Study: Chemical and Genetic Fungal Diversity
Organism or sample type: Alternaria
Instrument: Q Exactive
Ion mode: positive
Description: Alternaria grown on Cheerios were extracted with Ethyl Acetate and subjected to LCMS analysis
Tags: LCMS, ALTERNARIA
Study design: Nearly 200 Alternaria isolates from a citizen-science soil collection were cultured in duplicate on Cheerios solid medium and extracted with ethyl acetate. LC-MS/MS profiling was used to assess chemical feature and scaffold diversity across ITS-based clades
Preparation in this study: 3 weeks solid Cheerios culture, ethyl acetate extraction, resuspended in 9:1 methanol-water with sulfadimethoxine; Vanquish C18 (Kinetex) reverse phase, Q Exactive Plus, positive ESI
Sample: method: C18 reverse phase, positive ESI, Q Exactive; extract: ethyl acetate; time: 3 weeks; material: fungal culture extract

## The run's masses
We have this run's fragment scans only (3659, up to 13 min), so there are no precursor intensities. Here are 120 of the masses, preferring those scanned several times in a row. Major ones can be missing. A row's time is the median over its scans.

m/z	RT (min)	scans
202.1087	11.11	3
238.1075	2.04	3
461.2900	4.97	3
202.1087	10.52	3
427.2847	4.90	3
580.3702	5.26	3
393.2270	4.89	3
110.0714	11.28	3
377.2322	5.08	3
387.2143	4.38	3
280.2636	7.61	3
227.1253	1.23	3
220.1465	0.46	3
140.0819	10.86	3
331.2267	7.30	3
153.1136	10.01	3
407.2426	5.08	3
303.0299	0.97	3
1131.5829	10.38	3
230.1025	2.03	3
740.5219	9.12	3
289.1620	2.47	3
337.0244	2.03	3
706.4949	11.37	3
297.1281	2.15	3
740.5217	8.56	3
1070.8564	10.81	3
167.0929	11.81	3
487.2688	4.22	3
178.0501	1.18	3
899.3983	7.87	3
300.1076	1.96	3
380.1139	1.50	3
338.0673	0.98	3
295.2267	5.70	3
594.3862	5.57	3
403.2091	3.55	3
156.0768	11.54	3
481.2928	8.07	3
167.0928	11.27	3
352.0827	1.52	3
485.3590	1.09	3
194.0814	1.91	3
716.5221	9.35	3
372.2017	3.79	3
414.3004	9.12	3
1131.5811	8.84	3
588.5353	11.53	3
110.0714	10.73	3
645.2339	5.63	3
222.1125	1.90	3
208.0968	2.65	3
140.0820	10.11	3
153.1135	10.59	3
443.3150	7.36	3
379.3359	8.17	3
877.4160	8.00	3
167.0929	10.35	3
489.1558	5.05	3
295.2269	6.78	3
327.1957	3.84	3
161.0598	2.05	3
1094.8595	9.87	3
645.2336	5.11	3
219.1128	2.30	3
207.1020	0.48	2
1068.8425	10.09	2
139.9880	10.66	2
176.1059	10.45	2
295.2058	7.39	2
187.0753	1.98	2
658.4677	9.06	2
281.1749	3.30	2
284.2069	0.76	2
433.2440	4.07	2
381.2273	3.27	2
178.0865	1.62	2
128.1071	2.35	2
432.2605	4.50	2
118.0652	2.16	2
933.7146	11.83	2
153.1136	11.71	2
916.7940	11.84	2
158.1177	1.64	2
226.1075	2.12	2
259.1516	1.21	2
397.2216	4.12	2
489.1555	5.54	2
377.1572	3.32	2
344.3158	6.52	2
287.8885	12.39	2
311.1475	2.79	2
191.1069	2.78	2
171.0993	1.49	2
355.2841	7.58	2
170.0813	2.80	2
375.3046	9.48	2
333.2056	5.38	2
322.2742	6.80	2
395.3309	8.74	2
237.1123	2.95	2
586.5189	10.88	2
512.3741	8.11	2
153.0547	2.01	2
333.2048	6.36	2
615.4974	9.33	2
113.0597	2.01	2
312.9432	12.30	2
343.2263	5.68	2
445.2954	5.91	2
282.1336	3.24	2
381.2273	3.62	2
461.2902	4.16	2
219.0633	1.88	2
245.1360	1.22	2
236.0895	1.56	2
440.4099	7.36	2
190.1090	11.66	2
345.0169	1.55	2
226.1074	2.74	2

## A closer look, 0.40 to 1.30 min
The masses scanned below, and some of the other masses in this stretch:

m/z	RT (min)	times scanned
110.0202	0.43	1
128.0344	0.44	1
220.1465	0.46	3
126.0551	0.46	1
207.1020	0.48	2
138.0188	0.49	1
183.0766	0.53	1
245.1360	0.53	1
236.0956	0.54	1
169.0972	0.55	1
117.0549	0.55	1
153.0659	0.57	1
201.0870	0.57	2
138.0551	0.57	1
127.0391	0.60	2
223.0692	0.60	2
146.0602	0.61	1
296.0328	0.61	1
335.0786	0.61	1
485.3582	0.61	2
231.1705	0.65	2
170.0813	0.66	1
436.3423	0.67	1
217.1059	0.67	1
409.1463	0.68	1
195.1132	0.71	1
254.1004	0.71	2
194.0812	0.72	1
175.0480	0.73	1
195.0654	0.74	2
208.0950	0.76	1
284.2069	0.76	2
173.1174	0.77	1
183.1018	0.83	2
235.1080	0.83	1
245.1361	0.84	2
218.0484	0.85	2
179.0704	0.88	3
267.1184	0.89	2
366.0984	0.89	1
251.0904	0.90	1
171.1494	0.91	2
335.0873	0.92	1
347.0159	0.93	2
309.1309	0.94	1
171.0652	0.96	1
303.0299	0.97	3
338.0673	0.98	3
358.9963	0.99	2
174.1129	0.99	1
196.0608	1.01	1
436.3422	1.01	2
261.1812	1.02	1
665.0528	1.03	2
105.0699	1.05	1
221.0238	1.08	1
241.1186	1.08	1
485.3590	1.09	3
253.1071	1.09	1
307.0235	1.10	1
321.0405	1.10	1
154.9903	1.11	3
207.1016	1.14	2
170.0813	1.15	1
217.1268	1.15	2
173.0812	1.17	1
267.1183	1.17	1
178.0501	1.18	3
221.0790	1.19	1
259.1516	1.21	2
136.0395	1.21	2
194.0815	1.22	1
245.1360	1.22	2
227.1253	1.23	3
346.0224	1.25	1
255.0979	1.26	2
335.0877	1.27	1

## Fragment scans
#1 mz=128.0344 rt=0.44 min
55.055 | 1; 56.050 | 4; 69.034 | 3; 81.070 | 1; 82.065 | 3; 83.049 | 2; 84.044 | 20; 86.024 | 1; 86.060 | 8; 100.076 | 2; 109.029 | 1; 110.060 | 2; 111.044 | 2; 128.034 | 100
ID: C5H6NO3+; most likely C5H5NO3 as [M+H]+. No structure assigned. Confidence 0.93.
Peaks:
56.050 = C3H6N+
69.034 = C4H5O+
84.044 = C4H6NO+
86.024 = C3H4NO2+
128.034 = C5H6NO3+ precursor

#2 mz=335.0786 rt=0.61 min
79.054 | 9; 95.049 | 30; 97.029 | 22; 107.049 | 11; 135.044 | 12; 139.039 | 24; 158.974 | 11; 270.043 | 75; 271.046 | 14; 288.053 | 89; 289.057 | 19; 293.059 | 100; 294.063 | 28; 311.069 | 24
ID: Likely metal adduct ion. Confidence 0.52.

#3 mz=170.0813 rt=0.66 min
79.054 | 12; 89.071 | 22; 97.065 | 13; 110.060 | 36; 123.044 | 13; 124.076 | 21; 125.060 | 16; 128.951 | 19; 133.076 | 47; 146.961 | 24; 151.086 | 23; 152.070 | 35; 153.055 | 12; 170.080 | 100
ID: Ion formula C8H12NO3+; adduct and structure open. Confidence 0.99.
Peaks:
79.054 = C6H7+
97.065 = C6H9O+
110.060 = C6H8NO+
123.044 = C7H7O2+
124.076 = C7H10NO+
125.060 = C7H9O2+
152.070 = C8H10NO2+
153.055 = C8H9O3+
170.080 = C8H12NO3+ precursor

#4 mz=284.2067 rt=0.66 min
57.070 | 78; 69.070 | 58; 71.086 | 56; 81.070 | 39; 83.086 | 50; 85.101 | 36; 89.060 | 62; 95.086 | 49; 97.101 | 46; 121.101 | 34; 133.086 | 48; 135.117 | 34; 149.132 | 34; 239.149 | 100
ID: C12H30NO6+; most likely C12H26O6 as [M+NH4]+. No structure assigned. Confidence 0.85.
Chance of each structure for C12H26O6 [M+NH4]+:
3,6,9,12,15-Pentaoxaheptadecan-1-ol, CCOCCOCCOCCOCCOCCO 10%
not listed 90%
Peaks:
57.070 = C4H9+
69.070 = C5H9+
71.086 = C5H11+
81.070 = C6H9+
83.086 = C6H11+
85.101 = C6H13+
89.060 = C4H9O2+
95.086 = C7H11+
97.101 = C7H13+
121.101 = C9H13+
133.086 = C6H13O3+
135.117 = C10H15+
149.132 = C11H17+
239.149 = C10H23O6+

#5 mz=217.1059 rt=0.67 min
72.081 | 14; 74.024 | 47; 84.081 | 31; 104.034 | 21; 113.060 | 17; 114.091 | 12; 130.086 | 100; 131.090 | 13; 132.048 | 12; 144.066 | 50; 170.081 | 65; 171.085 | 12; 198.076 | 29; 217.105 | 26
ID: Small ions: 170.081 C8H12NO3+, 144.066 C6H10NO3+, 114.091 C6H12NO+, 113.060 C6H9O2+, 84.081 C5H10N+, 72.081 C4H10N+. Commonly read as 84.081 (lysine or pipecolate immonium), though other structures fit. No confident formula. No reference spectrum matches.

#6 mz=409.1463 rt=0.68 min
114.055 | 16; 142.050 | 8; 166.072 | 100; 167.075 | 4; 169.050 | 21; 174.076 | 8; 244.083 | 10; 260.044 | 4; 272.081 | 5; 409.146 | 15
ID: Small ions: 174.076 C7H12NO4+, 169.050 C8H9O4+, 166.072 C6H8N5O+, 142.050 C6H8NO3+, 114.055 C5H8NO2+. Tentative formulas, best first: C16H21N6O7+ 0.43. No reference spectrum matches.

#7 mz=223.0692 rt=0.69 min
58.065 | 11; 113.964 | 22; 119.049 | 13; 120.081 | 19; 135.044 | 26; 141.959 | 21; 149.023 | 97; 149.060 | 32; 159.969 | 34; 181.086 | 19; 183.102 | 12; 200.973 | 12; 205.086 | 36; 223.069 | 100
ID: Ion formula C8H12N2NaO4+; adduct and structure open. This ion alone may not settle the call.

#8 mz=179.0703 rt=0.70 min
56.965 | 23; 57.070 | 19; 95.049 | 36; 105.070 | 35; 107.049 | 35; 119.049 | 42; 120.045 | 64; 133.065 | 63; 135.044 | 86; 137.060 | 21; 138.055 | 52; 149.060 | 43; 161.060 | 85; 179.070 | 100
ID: C10H11O3+; most likely C10H10O3 as [M+H]+. No structure assigned. Confidence 0.83.
Chance of each structure for C10H10O3 [M+H]+:
3-methyl-3,4-dihydro-1H-isochromene-5,8-dione, CC1CC2=C(CO1)C(=O)C=CC2=O 11%
not listed 89%
Peaks:
95.049 = C6H7O+
105.070 = C8H9+
107.049 = C7H7O+
119.049 = C8H7O+
133.065 = C9H9O+
135.044 = C8H7O2+
137.060 = C8H9O2+
149.060 = C9H9O2+
161.060 = C10H9O2+
179.070 = C10H11O3+ precursor

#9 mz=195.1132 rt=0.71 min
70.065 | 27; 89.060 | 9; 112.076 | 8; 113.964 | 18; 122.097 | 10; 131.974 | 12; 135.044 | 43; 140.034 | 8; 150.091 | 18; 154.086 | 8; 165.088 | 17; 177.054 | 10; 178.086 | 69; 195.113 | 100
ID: Best ion formula, uncertain: C10H15N2O2+. Confidence 0.78.
Chance of each structure for C10H14N2O2 [M+H]+:
O=C1C2CCCN2C(=O)C2CCCN12 22%
C=CCC1NC(=O)C2CCCN2C1=O 5%
not listed 73%
Peaks:
70.065 = C4H8N+
112.076 = C6H10NO+
122.097 = C8H12N+
135.044 = C8H7O2+
150.091 = C9H12NO+
154.086 = C8H12NO2+
178.086 = C10H12NO2+
195.113 = C10H15N2O2+ precursor

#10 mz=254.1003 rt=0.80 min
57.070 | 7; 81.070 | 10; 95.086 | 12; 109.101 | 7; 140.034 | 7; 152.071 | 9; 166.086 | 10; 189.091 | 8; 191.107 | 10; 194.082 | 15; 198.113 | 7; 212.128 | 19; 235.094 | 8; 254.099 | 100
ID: Best ion formula, uncertain: C10H17NNaO5+. This ion alone may not settle the call. Confidence 0.74.
Peaks:
57.070 = C4H9+
81.070 = C6H9+
95.086 = C7H11+
109.101 = C8H13+
140.034 = C6H6NO3+
152.071 = C8H10NO2+
166.086 = C9H12NO2+
194.082 = C10H12NO3+
254.099 = C10H17NNaO5+ precursor

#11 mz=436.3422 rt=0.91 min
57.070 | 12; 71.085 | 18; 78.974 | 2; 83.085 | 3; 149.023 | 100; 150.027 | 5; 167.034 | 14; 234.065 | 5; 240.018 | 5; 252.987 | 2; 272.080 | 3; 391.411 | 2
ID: C26H46NO4+; most likely C26H42O4 as [M+NH4]+. No structure assigned. Confidence 0.91. Likely class: Benzene and substituted derivatives.
Chance of each structure for C26H42O4 [M+NH4]+:
Dinonyl phthalate, CCCCCCCCCOC(=O)c1ccccc1C(=O)OCCCCCCCCC 11%
Octyl decyl phthalate, CCCCCCCCCCOC(=O)c1ccccc1C(=O)OCCCCCCCC 5%
1-O-heptyl 2-O-undecyl benzene-1,2-dicarboxylate, CCCCCCCCCCCOC(=O)c1ccccc1C(=O)OCCCCCCC 4%
bis(2-ethylheptyl) benzene-1,2-dicarboxylate, CCCCCC(CC)COC(=O)c1ccccc1C(=O)OCC(CC)CCCCC 3%
not listed 77%
Peaks:
57.070 = C4H9+
71.085 = C5H11+
149.023 = C8H5O3+
167.034 = C8H7O4+

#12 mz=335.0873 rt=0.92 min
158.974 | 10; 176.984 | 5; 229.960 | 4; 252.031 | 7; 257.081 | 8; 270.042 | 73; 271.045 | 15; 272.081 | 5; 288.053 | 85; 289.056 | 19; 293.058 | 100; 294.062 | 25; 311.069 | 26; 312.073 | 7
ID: Likely calcium adduct ion: CaC11H21NO8+. Confidence 0.54.

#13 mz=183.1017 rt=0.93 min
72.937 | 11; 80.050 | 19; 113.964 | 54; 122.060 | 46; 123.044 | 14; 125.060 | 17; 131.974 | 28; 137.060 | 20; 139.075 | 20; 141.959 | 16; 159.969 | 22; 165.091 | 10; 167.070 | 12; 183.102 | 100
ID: C10H15O3+; most likely C10H14O3 as [M+H]+. No structure assigned. Some main peaks are unassigned, so the spectrum may be mixed.

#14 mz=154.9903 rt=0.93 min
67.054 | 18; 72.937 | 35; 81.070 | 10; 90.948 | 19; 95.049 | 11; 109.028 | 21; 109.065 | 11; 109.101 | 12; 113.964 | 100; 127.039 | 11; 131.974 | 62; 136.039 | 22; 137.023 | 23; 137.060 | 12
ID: Likely iron adduct ion: FeC4H7N2O+. Confidence 0.93.

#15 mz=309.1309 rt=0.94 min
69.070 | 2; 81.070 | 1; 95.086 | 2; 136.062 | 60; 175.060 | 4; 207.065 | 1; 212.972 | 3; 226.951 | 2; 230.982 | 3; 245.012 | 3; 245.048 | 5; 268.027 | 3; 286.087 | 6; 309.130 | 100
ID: Best ion formula, uncertain: C14H22NaO6+. This ion alone may not settle the call.

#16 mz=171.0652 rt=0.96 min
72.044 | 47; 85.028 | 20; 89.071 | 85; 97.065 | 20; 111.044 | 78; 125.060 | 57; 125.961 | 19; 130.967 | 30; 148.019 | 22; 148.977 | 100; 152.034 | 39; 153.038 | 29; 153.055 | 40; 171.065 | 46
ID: Losses from the precursor: H2O to 153.055, CH2O2 to 125.060, C2H4O2 to 111.044, C2H2O3 to 97.065. Small ions: 153.055 C8H9O3+, 125.060 C7H9O2+, 111.044 C6H7O2+, 97.065 C6H9O+, 89.071 C3H9N2O+, 85.028 C4H5O2+. No confident formula. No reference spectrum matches.

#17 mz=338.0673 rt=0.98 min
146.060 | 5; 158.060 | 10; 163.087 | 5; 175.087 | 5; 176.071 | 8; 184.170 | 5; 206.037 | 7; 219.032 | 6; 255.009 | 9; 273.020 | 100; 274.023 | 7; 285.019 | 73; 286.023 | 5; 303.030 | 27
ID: C12H18Cl2N3O4+; most likely C12H14Cl2N2O4 as [M+NH4]+. No structure assigned. Confidence 0.86. Likely class: Benzene and substituted derivatives.
Chance of each structure for C12H14Cl2N2O4 [M+NH4]+:
NC(=O)c1ccc(C(O)C(CO)NC(=O)C(Cl)Cl)cc1 18%
O=CNc1ccc(C(O)C(CO)NC(=O)C(Cl)Cl)cc1 (in silico) 12%
not listed 70%
Peaks:
146.060 = C9H8NO+
158.060 = C10H8NO+
163.087 = C9H11N2O+
175.087 = C10H11N2O+
176.071 = C10H10NO2+
206.037 = C11H9ClNO+
219.032 = C11H8ClN2O+
255.009 = C11H9Cl2N2O+
273.020 = C11H11Cl2N2O2+
285.019 = C12H11Cl2N2O2+
303.030 = C12H13Cl2N2O3+

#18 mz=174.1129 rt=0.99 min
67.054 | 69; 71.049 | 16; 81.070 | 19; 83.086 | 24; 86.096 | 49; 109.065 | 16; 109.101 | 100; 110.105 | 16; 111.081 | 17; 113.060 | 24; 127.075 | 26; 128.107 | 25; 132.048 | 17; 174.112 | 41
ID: Ion formula C8H16NO3+; adduct and structure open. Confidence 0.99.
Peaks:
67.054 = C5H7+
71.049 = C4H7O+
81.070 = C6H9+
83.086 = C6H11+
86.096 = C5H12N+
109.065 = C7H9O+
111.081 = C7H11O+
113.060 = C6H9O2+
127.075 = C7H11O2+
128.107 = C7H14NO+
174.112 = C8H16NO3+ precursor

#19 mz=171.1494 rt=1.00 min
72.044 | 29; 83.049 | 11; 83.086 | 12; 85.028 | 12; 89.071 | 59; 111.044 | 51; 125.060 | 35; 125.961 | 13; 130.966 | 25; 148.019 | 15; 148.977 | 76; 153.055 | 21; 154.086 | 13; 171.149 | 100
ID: Best ion formula, uncertain: C9H19N2O+. A better scan would help confirm this.

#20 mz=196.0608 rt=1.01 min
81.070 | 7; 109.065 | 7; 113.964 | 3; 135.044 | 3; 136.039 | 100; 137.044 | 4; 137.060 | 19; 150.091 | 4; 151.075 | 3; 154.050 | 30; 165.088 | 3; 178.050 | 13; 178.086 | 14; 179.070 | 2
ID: C9H10NO4+; most likely C9H9NO4 as [M+H]+. No structure assigned. Confidence 1.00. Likely class: Benzene and substituted derivatives.
Chance of each structure for C9H9NO4 [M+H]+:
4-acetamidosalicylic acid, CC(=O)Nc1ccc(C(=O)O)c(O)c1 9%
N-Acetyl Mesalazine, CC(=O)Nc1ccc(O)c(C(=O)O)c1 7%
3-Acetamido-4-hydroxybenzoic acid, CC(=O)Nc1cc(C(=O)O)ccc1O 3%
not listed 81%
Peaks:
81.070 = C6H9+
109.065 = C7H9O+
136.039 = C7H6NO2+
137.060 = C8H9O2+
154.050 = C7H8NO3+
178.050 = C9H8NO3+

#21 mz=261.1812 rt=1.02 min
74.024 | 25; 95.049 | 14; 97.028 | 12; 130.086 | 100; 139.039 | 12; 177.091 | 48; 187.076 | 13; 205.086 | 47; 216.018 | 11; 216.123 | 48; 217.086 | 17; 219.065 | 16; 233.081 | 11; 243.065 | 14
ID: Best ion formula, uncertain: C12H25N2O4+. This ion alone may not settle the call. Confidence 0.51.
Peaks:
74.024 = C2H4NO2+
95.049 = C6H7O+
97.028 = C5H5O2+
130.086 = C6H12NO2+
139.039 = C7H7O3+
216.123 = C10H18NO4+

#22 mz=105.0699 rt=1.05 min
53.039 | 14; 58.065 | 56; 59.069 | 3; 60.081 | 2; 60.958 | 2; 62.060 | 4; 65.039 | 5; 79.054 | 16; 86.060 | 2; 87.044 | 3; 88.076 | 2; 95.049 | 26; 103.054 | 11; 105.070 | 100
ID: Ion formula C8H9+; adduct and structure open.

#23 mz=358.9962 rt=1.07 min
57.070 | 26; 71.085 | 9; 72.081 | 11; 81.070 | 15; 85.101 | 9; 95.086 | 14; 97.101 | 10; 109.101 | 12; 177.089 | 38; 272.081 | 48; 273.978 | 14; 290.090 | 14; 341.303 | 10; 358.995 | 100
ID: Elutes with scan 17, and together they fit one molecule, C12H14Cl2N2O4, as [M+NH4]+ there and [M+K]+ here. So this ion is probably C12H14Cl2KN2O4+.

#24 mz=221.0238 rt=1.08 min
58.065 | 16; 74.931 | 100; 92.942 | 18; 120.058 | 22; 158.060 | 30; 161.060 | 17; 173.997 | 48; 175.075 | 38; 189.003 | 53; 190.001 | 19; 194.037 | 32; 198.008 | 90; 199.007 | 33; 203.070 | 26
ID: Likely calcium adduct ion: CaC5H12N3O2Cl+. Confidence 0.56.

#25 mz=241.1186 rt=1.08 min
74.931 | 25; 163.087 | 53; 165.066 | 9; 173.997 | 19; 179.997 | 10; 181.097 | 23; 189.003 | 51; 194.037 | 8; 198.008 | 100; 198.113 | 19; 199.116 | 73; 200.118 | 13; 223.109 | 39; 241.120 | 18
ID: Losses from the precursor: H2O to 223.109, HNCO to 198.113, C2H4O2 to 181.097. No confident formula. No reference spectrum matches.

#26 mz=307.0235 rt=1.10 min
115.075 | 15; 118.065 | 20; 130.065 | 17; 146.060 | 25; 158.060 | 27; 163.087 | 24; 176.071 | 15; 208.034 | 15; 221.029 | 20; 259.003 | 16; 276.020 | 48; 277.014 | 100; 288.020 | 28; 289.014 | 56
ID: Likely metal adduct ion. Confidence 0.56.

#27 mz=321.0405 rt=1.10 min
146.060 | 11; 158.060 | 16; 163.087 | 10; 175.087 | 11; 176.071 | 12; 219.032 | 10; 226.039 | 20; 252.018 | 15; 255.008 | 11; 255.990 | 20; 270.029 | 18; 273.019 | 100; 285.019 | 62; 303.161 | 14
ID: Tentatively NC(=O)c1ccc(C(O)C(CO)NC(=O)C(Cl)Cl)cc1 or a related isomer (C12H14Cl2N2O4, [M+H]+). Confidence 0.51.
Chance of each structure for C12H14Cl2N2O4 [M+H]+:
NC(=O)c1ccc(C(O)C(CO)NC(=O)C(Cl)Cl)cc1 36%
O=CNc1ccc(C(O)C(CO)NC(=O)C(Cl)Cl)cc1 (in silico) 3%
not listed 61%
Peaks:
146.060 = C9H8NO+
158.060 = C10H8NO+
163.087 = C9H11N2O+
175.087 = C10H11N2O+
176.071 = C10H10NO2+
219.032 = C11H8ClN2O+
226.039 = C11H11ClO3+•
252.018 = C9H12Cl2NO3+
255.008 = C11H9Cl2N2O+
273.019 = C11H11Cl2N2O2+
285.019 = C12H11Cl2N2O2+

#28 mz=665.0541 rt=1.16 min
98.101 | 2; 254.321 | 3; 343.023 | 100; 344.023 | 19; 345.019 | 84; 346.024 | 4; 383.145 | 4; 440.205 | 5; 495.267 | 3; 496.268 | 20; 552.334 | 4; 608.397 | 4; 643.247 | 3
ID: Tentative formulas, best first: C28H22ClO17+ 0.12. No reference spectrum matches.

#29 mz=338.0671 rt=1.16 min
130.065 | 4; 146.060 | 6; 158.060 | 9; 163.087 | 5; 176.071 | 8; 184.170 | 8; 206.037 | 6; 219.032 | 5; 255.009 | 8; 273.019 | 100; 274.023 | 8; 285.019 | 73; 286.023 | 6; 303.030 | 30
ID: C12H18Cl2N3O4+; most likely C12H14Cl2N2O4 as [M+NH4]+. No structure assigned. Confidence 0.86. Likely class: Benzene and substituted derivatives.
Chance of each structure for C12H14Cl2N2O4 [M+NH4]+:
NC(=O)c1ccc(C(O)C(CO)NC(=O)C(Cl)Cl)cc1 18%
O=CNc1ccc(C(O)C(CO)NC(=O)C(Cl)Cl)cc1 (in silico) 12%
not listed 70%
Peaks:
130.065 = C9H8N+
146.060 = C9H8NO+
158.060 = C10H8NO+
163.087 = C9H11N2O+
176.071 = C10H10NO2+
206.037 = C11H9ClNO+
219.032 = C11H8ClN2O+
255.009 = C11H9Cl2N2O+
273.019 = C11H11Cl2N2O2+
285.019 = C12H11Cl2N2O2+
303.030 = C12H13Cl2N2O3+

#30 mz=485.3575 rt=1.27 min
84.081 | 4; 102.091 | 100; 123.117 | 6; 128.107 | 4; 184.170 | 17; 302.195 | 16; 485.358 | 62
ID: [M+H]+ of C26H48N2O6, probably CC1(C)CC(OC(=O)CCC(=O)OC2CC(C)(C)N(CCO)C(C)(C)C2)CC(C)(C)N1CCO. Confidence 0.72.
Chance of each structure for C26H48N2O6 [M+H]+:
CC1(C)CC(OC(=O)CCC(=O)OC2CC(C)(C)N(CCO)C(C)(C)C2)CC(C)(C)N1CCO 72%
CCON1C(C)(C)CC(OC(=O)CCC(=O)OC2CC(C)(C)N(OCC)C(C)(C)C2)CC1(C)C 4%
not listed 24%
Peaks:
102.091 = C5H12NO+
123.117 = C9H15+
128.107 = C7H14NO+
184.170 = C11H22NO+
302.195 = C15H28NO5+
485.358 = C26H49N2O6+ precursor

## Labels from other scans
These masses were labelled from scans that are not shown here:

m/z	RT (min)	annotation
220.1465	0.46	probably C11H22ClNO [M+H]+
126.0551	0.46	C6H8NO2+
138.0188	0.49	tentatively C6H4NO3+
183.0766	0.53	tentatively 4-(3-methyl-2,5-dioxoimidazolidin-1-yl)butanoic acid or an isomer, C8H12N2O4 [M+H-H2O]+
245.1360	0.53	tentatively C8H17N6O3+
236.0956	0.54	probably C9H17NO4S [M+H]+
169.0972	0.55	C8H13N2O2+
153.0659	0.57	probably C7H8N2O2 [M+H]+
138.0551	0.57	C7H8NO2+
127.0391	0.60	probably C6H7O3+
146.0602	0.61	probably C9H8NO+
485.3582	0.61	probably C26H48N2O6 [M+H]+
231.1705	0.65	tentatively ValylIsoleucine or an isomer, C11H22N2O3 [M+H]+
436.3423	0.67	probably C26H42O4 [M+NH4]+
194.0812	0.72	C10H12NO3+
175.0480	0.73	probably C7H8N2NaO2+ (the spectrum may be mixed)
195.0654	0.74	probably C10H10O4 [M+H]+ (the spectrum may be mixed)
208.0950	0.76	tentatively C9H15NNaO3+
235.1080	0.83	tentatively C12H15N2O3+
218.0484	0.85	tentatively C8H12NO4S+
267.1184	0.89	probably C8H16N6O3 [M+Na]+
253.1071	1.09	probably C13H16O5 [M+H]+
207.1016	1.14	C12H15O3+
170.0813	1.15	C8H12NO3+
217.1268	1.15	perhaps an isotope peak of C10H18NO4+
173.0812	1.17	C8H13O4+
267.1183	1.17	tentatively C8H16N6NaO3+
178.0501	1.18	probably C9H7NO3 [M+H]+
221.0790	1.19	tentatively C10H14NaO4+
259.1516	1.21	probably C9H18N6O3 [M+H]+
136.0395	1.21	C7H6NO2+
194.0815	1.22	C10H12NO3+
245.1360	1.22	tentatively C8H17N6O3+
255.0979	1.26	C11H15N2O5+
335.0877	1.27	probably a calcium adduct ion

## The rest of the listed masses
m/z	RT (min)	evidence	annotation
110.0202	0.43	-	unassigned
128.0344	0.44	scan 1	probably C5H5NO3 [M+H]+
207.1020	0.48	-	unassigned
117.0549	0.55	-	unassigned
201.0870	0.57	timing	probably [M+H]+ of the molecule that gives 183.0766 (C8H12N2O4)
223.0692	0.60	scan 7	probably C8H12N2NaO4+
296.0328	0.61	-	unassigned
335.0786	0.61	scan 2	probably a metal adduct ion
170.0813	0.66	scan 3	C8H12NO3+
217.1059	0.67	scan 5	unassigned
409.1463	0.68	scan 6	unassigned
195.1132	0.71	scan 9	tentatively C10H15N2O2+
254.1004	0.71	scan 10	tentatively C10H17NNaO5+
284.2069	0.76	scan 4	probably C12H26O6 [M+NH4]+
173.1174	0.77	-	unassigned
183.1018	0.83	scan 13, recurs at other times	probably C10H14O3 [M+H]+ (the spectrum may be mixed) (perhaps background, or a peak's tail)
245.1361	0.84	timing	probably [M+H]+ of the molecule that gives 267.1184 (C8H16N6O3)
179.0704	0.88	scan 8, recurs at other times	probably C10H10O3 [M+H]+ (perhaps background, or a peak's tail)
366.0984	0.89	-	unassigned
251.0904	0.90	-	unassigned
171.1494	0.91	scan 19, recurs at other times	tentatively C9H19N2O+ (perhaps background, or a peak's tail)
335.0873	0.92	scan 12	probably a calcium adduct ion
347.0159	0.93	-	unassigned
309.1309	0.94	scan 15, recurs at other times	tentatively C14H22NaO6+ (perhaps background, or a peak's tail)
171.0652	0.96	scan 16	unassigned
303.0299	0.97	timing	probably [M+H-H2O]+ of the molecule that gives 338.0673 (C12H14Cl2N2O4)
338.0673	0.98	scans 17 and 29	probably C12H14Cl2N2O4 [M+NH4]+
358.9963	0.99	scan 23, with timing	probably [M+K]+ of the molecule that gives 338.0673 (C12H14Cl2N2O4)
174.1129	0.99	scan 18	C8H16NO3+
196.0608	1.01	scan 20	probably C9H9NO4 [M+H]+
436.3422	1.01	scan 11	probably C26H42O4 [M+NH4]+
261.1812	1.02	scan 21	tentatively C12H25N2O4+
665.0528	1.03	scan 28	unassigned
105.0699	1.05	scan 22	probably C8H9+
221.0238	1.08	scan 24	probably a calcium adduct ion
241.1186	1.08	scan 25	unassigned
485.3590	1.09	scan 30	likely CC1(C)CC(OC(=O)CCC(=O)OC2CC(C)(C)N(CCO)C(C)(C)C2)CC(C)(C)N1CCO, C26H48N2O6 [M+H]+, usually a lab contaminant
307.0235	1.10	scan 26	probably a metal adduct ion
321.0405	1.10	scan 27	tentatively NC(=O)c1ccc(C(O)C(CO)NC(=O)C(Cl)Cl)cc1 or an isomer, C12H14Cl2N2O4 [M+H]+
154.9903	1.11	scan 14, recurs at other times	probably an iron adduct ion (perhaps background, or a peak's tail)
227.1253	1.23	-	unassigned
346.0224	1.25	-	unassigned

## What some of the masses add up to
- At 0.53 min, 2 masses probably come from one molecule, tentatively 4-(3-methyl-2,5-dioxoimidazolidin-1-yl)butanoic acid or an isomer (C8H12N2O4): 183.0766 [M+H-H2O]+ and 201.0870 [M+H]+.
- At 0.89 min, 2 masses probably come from one molecule, C8H16N6O3: 267.1184 [M+Na]+ and 245.1361 [M+H]+.
- At 0.98 min, 3 masses probably come from one molecule, C12H14Cl2N2O4: 338.0673 [M+NH4]+, 358.9963 [M+K]+ and 303.0299 [M+H-H2O]+.